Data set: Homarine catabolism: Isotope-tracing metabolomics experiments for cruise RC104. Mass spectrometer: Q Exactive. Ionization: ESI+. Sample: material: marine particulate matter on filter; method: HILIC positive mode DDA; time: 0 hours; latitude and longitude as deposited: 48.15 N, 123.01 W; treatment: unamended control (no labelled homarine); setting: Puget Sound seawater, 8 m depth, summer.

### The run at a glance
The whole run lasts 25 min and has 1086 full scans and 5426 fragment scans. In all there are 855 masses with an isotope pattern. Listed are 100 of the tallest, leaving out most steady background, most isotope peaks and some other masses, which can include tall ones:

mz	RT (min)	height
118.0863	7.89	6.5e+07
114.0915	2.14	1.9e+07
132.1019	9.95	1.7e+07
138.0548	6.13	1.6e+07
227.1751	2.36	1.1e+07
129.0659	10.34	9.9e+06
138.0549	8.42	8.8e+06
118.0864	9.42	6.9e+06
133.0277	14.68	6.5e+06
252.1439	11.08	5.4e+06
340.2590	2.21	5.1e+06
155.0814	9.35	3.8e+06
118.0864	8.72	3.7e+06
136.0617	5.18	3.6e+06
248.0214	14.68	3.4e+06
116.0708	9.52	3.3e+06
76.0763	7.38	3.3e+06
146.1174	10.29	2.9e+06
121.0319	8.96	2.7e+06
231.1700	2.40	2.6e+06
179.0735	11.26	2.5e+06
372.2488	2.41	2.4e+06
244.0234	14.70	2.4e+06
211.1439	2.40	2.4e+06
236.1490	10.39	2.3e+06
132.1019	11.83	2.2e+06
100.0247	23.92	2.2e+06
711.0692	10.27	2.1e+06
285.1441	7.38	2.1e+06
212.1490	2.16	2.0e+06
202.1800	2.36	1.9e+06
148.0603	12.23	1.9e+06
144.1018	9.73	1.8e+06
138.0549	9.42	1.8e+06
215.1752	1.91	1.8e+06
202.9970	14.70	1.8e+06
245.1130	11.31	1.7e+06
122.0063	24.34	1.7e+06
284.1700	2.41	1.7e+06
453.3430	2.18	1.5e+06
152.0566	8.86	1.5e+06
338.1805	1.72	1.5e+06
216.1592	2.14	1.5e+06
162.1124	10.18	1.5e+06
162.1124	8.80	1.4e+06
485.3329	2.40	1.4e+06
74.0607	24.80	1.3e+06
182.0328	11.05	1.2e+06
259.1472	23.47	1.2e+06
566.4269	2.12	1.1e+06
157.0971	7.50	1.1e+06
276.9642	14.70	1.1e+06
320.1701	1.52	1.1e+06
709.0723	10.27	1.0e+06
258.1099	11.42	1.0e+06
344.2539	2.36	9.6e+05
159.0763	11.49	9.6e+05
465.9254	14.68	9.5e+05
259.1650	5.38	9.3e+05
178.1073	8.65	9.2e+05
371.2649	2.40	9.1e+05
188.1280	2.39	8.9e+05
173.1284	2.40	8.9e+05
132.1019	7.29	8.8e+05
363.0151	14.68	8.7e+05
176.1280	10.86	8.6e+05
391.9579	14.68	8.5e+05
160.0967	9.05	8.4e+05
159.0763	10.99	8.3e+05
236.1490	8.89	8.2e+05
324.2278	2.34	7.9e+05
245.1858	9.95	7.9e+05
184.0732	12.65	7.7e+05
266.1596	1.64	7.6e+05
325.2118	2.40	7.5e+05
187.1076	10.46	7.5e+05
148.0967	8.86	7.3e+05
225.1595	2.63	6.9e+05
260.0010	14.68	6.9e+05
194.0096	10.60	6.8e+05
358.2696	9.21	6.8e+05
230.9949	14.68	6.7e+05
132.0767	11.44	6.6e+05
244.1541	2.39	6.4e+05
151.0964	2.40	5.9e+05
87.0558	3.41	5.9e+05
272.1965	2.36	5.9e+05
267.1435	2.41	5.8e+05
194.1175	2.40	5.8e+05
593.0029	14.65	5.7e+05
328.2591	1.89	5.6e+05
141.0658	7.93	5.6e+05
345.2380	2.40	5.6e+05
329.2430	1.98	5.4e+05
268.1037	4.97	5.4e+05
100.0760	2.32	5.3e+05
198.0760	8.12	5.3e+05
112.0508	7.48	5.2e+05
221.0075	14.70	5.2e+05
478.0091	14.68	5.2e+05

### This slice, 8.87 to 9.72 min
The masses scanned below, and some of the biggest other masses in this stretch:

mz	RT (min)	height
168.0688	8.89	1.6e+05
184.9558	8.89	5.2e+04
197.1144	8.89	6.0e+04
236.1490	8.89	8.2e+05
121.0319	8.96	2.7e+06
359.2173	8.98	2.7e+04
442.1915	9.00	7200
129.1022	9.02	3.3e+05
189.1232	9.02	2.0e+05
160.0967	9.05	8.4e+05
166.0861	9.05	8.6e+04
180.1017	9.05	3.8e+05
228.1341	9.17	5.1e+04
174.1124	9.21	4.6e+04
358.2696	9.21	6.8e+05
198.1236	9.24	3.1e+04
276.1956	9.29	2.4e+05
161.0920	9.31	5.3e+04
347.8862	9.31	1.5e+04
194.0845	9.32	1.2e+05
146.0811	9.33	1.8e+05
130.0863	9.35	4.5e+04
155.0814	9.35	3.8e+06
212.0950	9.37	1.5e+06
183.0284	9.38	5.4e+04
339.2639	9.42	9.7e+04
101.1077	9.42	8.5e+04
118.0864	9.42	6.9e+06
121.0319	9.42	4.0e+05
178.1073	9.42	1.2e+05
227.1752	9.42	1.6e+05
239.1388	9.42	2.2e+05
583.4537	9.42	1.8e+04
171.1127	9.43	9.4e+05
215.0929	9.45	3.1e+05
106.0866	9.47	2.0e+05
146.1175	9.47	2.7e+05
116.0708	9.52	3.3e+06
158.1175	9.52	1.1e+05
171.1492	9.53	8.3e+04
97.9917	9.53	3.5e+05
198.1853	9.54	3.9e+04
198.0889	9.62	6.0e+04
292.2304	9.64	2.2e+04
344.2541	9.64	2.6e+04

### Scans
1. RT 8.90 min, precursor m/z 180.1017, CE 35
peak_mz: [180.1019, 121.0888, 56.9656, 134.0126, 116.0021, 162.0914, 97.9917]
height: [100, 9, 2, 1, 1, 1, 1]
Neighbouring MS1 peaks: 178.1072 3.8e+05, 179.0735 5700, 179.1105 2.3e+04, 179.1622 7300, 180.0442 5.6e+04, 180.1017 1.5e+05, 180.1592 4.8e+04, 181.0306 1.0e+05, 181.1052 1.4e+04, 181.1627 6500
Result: Ion formula C10H14NO2+; adduct and structure open. Estimated probability 0.98.
Assigned peaks: 180.1019 C10H14NO2+ (precursor); 162.0914 C10H12NO+; 121.0888 C8H11N+•

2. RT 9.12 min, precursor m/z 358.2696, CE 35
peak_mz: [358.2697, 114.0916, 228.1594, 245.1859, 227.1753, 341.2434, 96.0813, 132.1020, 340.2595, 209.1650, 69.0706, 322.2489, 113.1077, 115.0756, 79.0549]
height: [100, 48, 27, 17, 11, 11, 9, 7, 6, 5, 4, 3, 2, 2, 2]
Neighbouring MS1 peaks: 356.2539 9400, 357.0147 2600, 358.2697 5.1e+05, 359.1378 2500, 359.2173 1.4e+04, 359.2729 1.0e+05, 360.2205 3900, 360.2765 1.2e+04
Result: Ion formula C18H36N3O4+; adduct and structure open. Estimated probability 1.00.
Assigned peaks: 358.2697 C18H36N3O4+ (precursor); 341.2434 C18H33N2O4+; 340.2595 C18H34N3O3+; 322.2489 C18H32N3O2+; 245.1859 C12H25N2O3+; 228.1594 C12H22NO3+; 227.1753 C12H23N2O2+; 209.1650 C12H21N2O+; 132.1020 C6H14NO2+; 114.0916 C6H12NO+; 113.1077 C6H13N2+; 96.0813 C6H10N+; 69.0706 C5H9+

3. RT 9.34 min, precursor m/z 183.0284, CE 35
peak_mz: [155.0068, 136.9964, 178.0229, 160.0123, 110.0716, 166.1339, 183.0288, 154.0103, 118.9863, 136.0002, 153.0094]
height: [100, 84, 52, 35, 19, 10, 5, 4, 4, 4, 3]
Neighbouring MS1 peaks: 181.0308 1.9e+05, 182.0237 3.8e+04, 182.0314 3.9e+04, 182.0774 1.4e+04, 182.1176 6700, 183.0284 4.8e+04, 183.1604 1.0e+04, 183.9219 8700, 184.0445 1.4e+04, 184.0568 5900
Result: No formula scored well. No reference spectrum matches.

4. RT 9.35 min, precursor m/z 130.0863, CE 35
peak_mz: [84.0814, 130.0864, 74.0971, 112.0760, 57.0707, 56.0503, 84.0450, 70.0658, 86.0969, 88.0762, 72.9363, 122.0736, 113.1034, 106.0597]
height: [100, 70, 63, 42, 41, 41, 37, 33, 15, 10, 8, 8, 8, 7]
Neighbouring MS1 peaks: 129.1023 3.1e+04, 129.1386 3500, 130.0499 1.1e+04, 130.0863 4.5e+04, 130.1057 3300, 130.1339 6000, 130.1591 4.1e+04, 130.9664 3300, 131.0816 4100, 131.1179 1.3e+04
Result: C6H12NO2+; most likely C6H11NO2 as [M+H]+. No structure assigned. A better scan would help confirm this. Estimated probability 0.81. The spectrum may be mixed.
Assigned peaks: 130.0864 C6H12NO2+ (precursor); 112.0760 C6H10NO+; 88.0762 C4H10NO+; 86.0969 C5H12N+; 84.0814 C5H10N+; 84.0450 C4H6NO+; 74.0971 C4H12N+; 70.0658 C4H8N+; 57.0707 C4H9+; 56.0503 C3H6N+

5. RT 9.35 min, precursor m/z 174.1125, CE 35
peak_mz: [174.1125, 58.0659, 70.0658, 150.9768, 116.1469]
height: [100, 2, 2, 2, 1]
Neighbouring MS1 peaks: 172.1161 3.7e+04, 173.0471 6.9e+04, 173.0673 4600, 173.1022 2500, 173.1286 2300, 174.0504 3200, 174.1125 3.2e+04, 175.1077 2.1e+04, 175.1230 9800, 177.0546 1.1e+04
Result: Ion formula C8H16NO3+; adduct and structure open. Estimated probability 0.97.
Assigned peaks: 174.1125 C8H16NO3+ (precursor); 70.0658 C4H8N+; 58.0659 C3H8N+
Candidates, with the chance of each: 2-(3-oxobutylamino)butanoic acid, CCC(NCCC(C)=O)C(=O)O as [M+H]+, p=0.06; dimethyl-(2-oxo-1,3-dioxolan-4-yl)-propylazanium, CCC[N+](C)(C)C1COC(=O)O1 as [M]+, p=0.04; none of these, p=0.90

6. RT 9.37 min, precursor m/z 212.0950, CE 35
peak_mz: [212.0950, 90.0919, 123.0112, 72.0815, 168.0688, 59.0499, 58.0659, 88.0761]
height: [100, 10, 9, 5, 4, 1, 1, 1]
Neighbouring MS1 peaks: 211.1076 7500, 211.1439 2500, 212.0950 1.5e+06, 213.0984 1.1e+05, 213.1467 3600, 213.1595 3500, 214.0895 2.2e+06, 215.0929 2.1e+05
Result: Ion formula C7H18NO4S+; adduct and structure open. Estimated probability 1.00.
Assigned peaks: 212.0950 C7H18NO4S+ (precursor); 168.0688 C5H14NO3S+; 123.0112 C3H7O3S+; 90.0919 C4H12NO+; 88.0761 C4H10NO+; 72.0815 C4H10N+; 59.0499 C3H7O+; 58.0659 C3H8N+

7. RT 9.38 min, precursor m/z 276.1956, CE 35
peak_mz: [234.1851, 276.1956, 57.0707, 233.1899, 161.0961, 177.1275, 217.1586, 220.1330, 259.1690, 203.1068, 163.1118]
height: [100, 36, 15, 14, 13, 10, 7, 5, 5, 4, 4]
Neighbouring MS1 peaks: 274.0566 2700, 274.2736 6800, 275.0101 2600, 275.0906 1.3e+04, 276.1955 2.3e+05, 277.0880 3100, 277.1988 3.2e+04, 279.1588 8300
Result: Ion formula C17H26NO2+; adduct and structure open. Estimated probability 0.93.
Assigned peaks: 276.1956 C17H26NO2+ (precursor); 259.1690 C17H23O2+; 234.1851 C15H24NO+; 233.1899 C16H25O+; 220.1330 C13H18NO2+; 217.1586 C15H21O+; 177.1275 C12H17O+; 161.0961 C11H13O+; 57.0707 C4H9+
Candidates for C17H25NO2 [M+H]+, with the chance of each: CC(C)(C)c1cc(C2CC(=O)N2)cc(C(C)(C)C)c1O (in silico), p=0.10; 3-(3,5-ditert-butyl-2-hydroxyphenyl)prop-2-enamide, CC(C)(C)c1cc(C=CC(N)=O)c(O)c(C(C)(C)C)c1, p=0.03; none of these, p=0.87

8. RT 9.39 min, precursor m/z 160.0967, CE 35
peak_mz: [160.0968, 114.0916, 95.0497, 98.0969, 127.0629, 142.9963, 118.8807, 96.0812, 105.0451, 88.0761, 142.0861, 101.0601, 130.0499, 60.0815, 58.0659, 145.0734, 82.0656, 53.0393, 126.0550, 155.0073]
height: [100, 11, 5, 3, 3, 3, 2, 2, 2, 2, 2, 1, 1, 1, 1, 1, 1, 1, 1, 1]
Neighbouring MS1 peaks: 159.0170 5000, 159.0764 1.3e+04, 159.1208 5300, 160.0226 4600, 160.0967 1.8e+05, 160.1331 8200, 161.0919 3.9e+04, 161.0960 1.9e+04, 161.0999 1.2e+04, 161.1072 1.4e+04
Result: C7H14NO3+; most likely C7H13NO3 as [M+H]+. No structure assigned. Estimated probability 0.80.
Assigned peaks: 160.0968 C7H14NO3+ (precursor); 142.0861 C7H12NO2+; 130.0499 C5H8NO3+; 126.0550 C6H8NO2+; 114.0916 C6H12NO+; 101.0601 C5H9O2+; 98.0969 C6H12N+; 96.0812 C6H10N+; 95.0497 C6H7O+; 88.0761 C4H10NO+; 82.0656 C5H8N+; 60.0815 C3H10N+; 58.0659 C3H8N+; 53.0393 C4H5+
Candidates for C7H13NO3 [M+H]+, with the chance of each: Betonicine, C[N+]1(C)CC(O)CC1C(=O)[O-], p=0.34; 4-hydroxy-1-methylpiperidine-2-carboxylic acid, CN1CCC(O)CC1C(=O)O, p=0.06; 1-ethyl-4-hydroxypyrrolidine-2-carboxylic acid, CCN1CC(O)CC1C(=O)O, p=0.04; none of these, p=0.56

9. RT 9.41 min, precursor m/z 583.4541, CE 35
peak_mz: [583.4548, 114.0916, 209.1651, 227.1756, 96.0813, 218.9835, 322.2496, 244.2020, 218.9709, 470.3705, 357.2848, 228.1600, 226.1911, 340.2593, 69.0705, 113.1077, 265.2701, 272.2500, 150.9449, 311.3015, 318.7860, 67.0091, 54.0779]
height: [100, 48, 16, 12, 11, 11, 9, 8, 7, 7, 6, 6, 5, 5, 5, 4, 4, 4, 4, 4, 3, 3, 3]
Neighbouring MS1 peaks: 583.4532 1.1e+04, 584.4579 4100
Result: Ion formula probably C30H59N6O5+. Estimated probability 0.72.
Assigned peaks: 583.4548 C30H59N6O5+ (precursor); 470.3705 C24H48N5O4+; 322.2496 C18H32N3O2+; 244.2020 C12H26N3O2+; 228.1600 C12H22NO3+; 227.1756 C12H23N2O2+; 226.1911 C12H24N3O+; 209.1651 C12H21N2O+; 114.0916 C6H12NO+; 113.1077 C6H13N2+; 96.0813 C6H10N+; 69.0705 C5H9+

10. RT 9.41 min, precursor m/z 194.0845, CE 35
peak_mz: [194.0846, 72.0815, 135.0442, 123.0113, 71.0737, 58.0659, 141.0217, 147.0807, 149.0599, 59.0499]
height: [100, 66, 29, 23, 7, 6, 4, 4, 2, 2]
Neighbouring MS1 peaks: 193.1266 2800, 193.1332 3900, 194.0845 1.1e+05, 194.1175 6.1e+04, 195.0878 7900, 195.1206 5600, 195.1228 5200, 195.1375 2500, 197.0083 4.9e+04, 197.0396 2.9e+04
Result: Ion formula probably C7H16NO3S+. Estimated probability 0.77.
Assigned peaks: 194.0846 C7H16NO3S+ (precursor); 123.0113 C3H7O3S+; 72.0815 C4H10N+; 58.0659 C3H8N+

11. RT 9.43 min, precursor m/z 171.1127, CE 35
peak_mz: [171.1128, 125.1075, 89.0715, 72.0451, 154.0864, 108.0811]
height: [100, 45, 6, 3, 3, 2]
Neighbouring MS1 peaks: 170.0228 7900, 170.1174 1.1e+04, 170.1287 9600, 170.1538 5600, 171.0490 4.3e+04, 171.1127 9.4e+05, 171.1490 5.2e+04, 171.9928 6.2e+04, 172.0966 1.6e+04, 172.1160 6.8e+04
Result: C8H15N2O2+; most likely C8H14N2O2 as [M+H]+. No structure assigned. Estimated probability 0.85.
Assigned peaks: 171.1128 C8H15N2O2+ (precursor); 154.0864 C8H12NO2+; 125.1075 C7H13N2+; 108.0811 C7H10N+; 89.0715 C3H9N2O+; 72.0451 C3H6NO+

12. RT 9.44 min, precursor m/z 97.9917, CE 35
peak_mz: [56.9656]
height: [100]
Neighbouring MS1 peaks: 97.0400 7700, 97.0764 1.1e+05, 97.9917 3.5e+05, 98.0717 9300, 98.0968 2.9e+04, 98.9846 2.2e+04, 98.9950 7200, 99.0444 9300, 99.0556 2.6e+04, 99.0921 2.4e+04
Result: Likely inorganic or metal-containing ion. Estimated probability 0.80.

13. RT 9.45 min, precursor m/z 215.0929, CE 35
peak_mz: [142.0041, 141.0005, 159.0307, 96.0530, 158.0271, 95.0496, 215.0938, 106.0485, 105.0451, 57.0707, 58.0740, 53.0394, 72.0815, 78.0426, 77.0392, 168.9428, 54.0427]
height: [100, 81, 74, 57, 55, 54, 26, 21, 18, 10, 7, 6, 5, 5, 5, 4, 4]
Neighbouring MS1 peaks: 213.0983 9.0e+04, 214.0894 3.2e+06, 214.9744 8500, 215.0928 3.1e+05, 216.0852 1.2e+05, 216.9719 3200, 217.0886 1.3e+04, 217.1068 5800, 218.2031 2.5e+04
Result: Losses from the precursor: C4H8 to 159.0307. Small ions: 105.0451 C6H5N2+, 95.0496 C6H7O+. No formula scored well. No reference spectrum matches.

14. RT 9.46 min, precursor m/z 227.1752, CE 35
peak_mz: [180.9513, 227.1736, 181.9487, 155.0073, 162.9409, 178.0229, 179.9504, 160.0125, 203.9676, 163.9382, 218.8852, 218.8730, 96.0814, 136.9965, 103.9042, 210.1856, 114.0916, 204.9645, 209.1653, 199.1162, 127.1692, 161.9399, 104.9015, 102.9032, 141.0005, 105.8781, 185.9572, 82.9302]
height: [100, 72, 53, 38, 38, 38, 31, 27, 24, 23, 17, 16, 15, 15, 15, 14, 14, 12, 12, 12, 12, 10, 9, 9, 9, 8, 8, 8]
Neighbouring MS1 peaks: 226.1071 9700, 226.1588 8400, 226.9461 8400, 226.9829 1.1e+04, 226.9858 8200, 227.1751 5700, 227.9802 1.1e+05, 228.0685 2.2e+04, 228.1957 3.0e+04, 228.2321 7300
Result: Small ions: 114.0916 C6H12NO+, 96.0814 C6H10N+. No formula scored well. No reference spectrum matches. The spectrum may be mixed.

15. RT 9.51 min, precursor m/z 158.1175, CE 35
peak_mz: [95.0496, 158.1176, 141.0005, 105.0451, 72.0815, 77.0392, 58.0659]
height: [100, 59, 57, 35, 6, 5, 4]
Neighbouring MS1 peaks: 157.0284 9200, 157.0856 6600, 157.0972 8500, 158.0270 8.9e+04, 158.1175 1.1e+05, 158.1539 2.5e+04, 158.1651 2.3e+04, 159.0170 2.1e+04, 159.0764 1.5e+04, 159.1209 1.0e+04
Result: Ion formula C8H16NO2+; adduct and structure open. Estimated probability 0.98.
Assigned peaks: 158.1176 C8H16NO2+ (precursor); 95.0496 C6H7O+; 77.0392 C6H5+; 72.0815 C4H10N+

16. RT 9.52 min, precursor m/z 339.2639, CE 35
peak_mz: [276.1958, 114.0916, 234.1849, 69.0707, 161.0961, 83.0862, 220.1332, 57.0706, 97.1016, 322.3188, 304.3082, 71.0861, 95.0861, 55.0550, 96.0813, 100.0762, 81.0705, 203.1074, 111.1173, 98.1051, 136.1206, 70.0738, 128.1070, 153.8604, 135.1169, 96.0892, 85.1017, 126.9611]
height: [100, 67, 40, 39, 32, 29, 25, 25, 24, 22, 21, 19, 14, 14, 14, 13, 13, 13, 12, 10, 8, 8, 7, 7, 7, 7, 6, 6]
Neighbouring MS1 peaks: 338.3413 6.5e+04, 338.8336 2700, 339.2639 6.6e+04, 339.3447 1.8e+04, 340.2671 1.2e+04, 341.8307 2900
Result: Small ions: 161.0961 C11H13O+, 135.1169 C10H15+, 128.1070 C7H14NO+, 114.0916 C6H12NO+, 111.1173 C8H15+, 100.0762 C5H10NO+, 97.1016 C7H13+, 96.0813 C6H10N+, 95.0861 C7H11+, 85.1017 C6H13+, 83.0862 C6H11+, 81.0705 C6H9+, 71.0861 C5H11+. No formula scored well. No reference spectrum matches.

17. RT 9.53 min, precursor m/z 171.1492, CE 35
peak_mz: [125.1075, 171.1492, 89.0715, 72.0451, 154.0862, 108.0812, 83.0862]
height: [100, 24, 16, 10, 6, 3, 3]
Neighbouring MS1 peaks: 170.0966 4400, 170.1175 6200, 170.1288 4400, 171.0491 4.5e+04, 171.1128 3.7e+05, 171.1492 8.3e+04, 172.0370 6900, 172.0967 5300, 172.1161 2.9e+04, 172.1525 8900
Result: C9H19N2O+; most likely C9H18N2O as [M+H]+. No structure assigned. Estimated probability 0.82. The spectrum may be mixed.
Assigned peaks: 171.1492 C9H19N2O+ (precursor); 125.1075 C7H13N2+; 89.0715 C3H9N2O+; 72.0451 C3H6NO+

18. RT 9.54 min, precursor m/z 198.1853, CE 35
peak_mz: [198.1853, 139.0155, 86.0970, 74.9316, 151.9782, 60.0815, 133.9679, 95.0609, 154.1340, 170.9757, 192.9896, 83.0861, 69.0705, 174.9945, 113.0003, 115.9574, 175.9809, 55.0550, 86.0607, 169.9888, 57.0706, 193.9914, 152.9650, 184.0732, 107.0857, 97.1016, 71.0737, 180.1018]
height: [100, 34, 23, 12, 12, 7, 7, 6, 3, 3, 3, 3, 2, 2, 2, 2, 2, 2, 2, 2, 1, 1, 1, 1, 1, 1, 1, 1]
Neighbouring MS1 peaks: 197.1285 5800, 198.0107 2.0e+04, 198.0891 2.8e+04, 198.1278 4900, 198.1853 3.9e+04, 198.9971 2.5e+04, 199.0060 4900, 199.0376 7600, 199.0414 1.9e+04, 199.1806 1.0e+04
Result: Ion formula probably C12H24NO+. The spectrum may be mixed.

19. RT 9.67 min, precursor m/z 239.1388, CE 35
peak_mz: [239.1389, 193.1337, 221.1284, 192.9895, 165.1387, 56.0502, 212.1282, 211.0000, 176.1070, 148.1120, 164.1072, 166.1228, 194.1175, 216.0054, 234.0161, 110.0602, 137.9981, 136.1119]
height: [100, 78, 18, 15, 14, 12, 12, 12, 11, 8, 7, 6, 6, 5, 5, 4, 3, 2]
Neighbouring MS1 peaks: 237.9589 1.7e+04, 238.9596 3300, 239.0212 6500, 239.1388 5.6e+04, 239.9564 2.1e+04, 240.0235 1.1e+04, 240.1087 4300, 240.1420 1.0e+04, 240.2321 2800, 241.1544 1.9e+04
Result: Ion formula C12H19N2O3+; adduct and structure open. Estimated probability 0.97.
Assigned peaks: 239.1389 C12H19N2O3+ (precursor); 221.1284 C12H17N2O2+; 212.1282 C11H18NO3+; 194.1175 C11H16NO2+; 193.1337 C11H17N2O+; 176.1070 C11H14NO+; 166.1228 C10H16NO+; 165.1387 C10H17N2+; 164.1072 C10H14NO+; 148.1120 C10H14N+; 110.0602 C6H8NO+; 56.0502 C3H6N+

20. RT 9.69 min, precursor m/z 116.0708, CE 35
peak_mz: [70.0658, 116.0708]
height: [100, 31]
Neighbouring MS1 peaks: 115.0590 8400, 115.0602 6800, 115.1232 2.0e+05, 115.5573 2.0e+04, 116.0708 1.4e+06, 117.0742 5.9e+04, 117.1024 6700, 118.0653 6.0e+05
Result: Ion formula C5H10NO2+; adduct and structure open. Estimated probability 0.97. Class: Carboxylic acids and derivatives. A better scan would help confirm this.
Assigned peaks: 116.0708 C5H10NO2+ (precursor); 70.0658 C4H8N+
Candidates for C5H9NO2 [M+H]+, with the chance of each: Proline, O=C(O)C1CCCN1, p=0.32; Allylglycine, C=CCC(N)C(=O)O, p=0.03; none of these, p=0.65

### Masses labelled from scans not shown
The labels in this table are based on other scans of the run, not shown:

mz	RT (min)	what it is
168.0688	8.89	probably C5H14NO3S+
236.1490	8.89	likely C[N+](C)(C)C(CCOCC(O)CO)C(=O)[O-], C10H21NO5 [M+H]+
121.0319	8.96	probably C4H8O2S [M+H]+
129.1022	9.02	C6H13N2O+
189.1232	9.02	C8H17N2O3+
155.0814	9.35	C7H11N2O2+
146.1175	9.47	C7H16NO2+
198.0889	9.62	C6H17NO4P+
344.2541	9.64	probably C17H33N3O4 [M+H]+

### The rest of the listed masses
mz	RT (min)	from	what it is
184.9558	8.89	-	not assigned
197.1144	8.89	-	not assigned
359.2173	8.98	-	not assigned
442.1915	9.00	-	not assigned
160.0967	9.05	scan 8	probably C7H13NO3 [M+H]+
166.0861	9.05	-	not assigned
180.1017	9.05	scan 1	C10H14NO2+
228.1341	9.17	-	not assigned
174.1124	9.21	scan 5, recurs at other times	C8H16NO3+ (perhaps background, or a peak's tail)
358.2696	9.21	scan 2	C18H36N3O4+
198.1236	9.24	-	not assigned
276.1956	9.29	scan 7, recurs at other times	C17H26NO2+ (perhaps background, or a peak's tail)
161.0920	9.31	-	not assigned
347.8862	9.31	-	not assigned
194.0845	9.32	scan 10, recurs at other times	tentatively C7H16NO3S+ (perhaps background, or a peak's tail)
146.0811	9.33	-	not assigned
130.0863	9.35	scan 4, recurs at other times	probably C6H11NO2 [M+H]+ (the spectrum may be mixed) (perhaps background, or a peak's tail)
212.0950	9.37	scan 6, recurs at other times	C7H18NO4S+ (perhaps background, or a peak's tail)
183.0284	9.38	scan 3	not assigned
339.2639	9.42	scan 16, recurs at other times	not assigned (perhaps background, or a peak's tail)
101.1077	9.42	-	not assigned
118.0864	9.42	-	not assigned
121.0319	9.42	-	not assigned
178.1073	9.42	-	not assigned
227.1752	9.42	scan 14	not assigned
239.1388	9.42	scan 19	C12H19N2O3+
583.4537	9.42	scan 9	tentatively C30H59N6O5+
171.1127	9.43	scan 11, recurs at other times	probably C8H14N2O2 [M+H]+ (perhaps background, or a peak's tail)
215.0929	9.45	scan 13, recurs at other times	not assigned (perhaps background, or a peak's tail)
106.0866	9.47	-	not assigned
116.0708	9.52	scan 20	probably C5H10NO2+
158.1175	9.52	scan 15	C8H16NO2+
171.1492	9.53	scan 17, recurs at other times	probably C9H18N2O [M+H]+ (the spectrum may be mixed) (perhaps background, or a peak's tail)
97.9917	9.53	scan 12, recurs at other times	probably an inorganic or metal-containing ion (perhaps background, or a peak's tail)
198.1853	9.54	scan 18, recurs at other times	tentatively C12H24NO+ (the spectrum may be mixed) (perhaps background, or a peak's tail)
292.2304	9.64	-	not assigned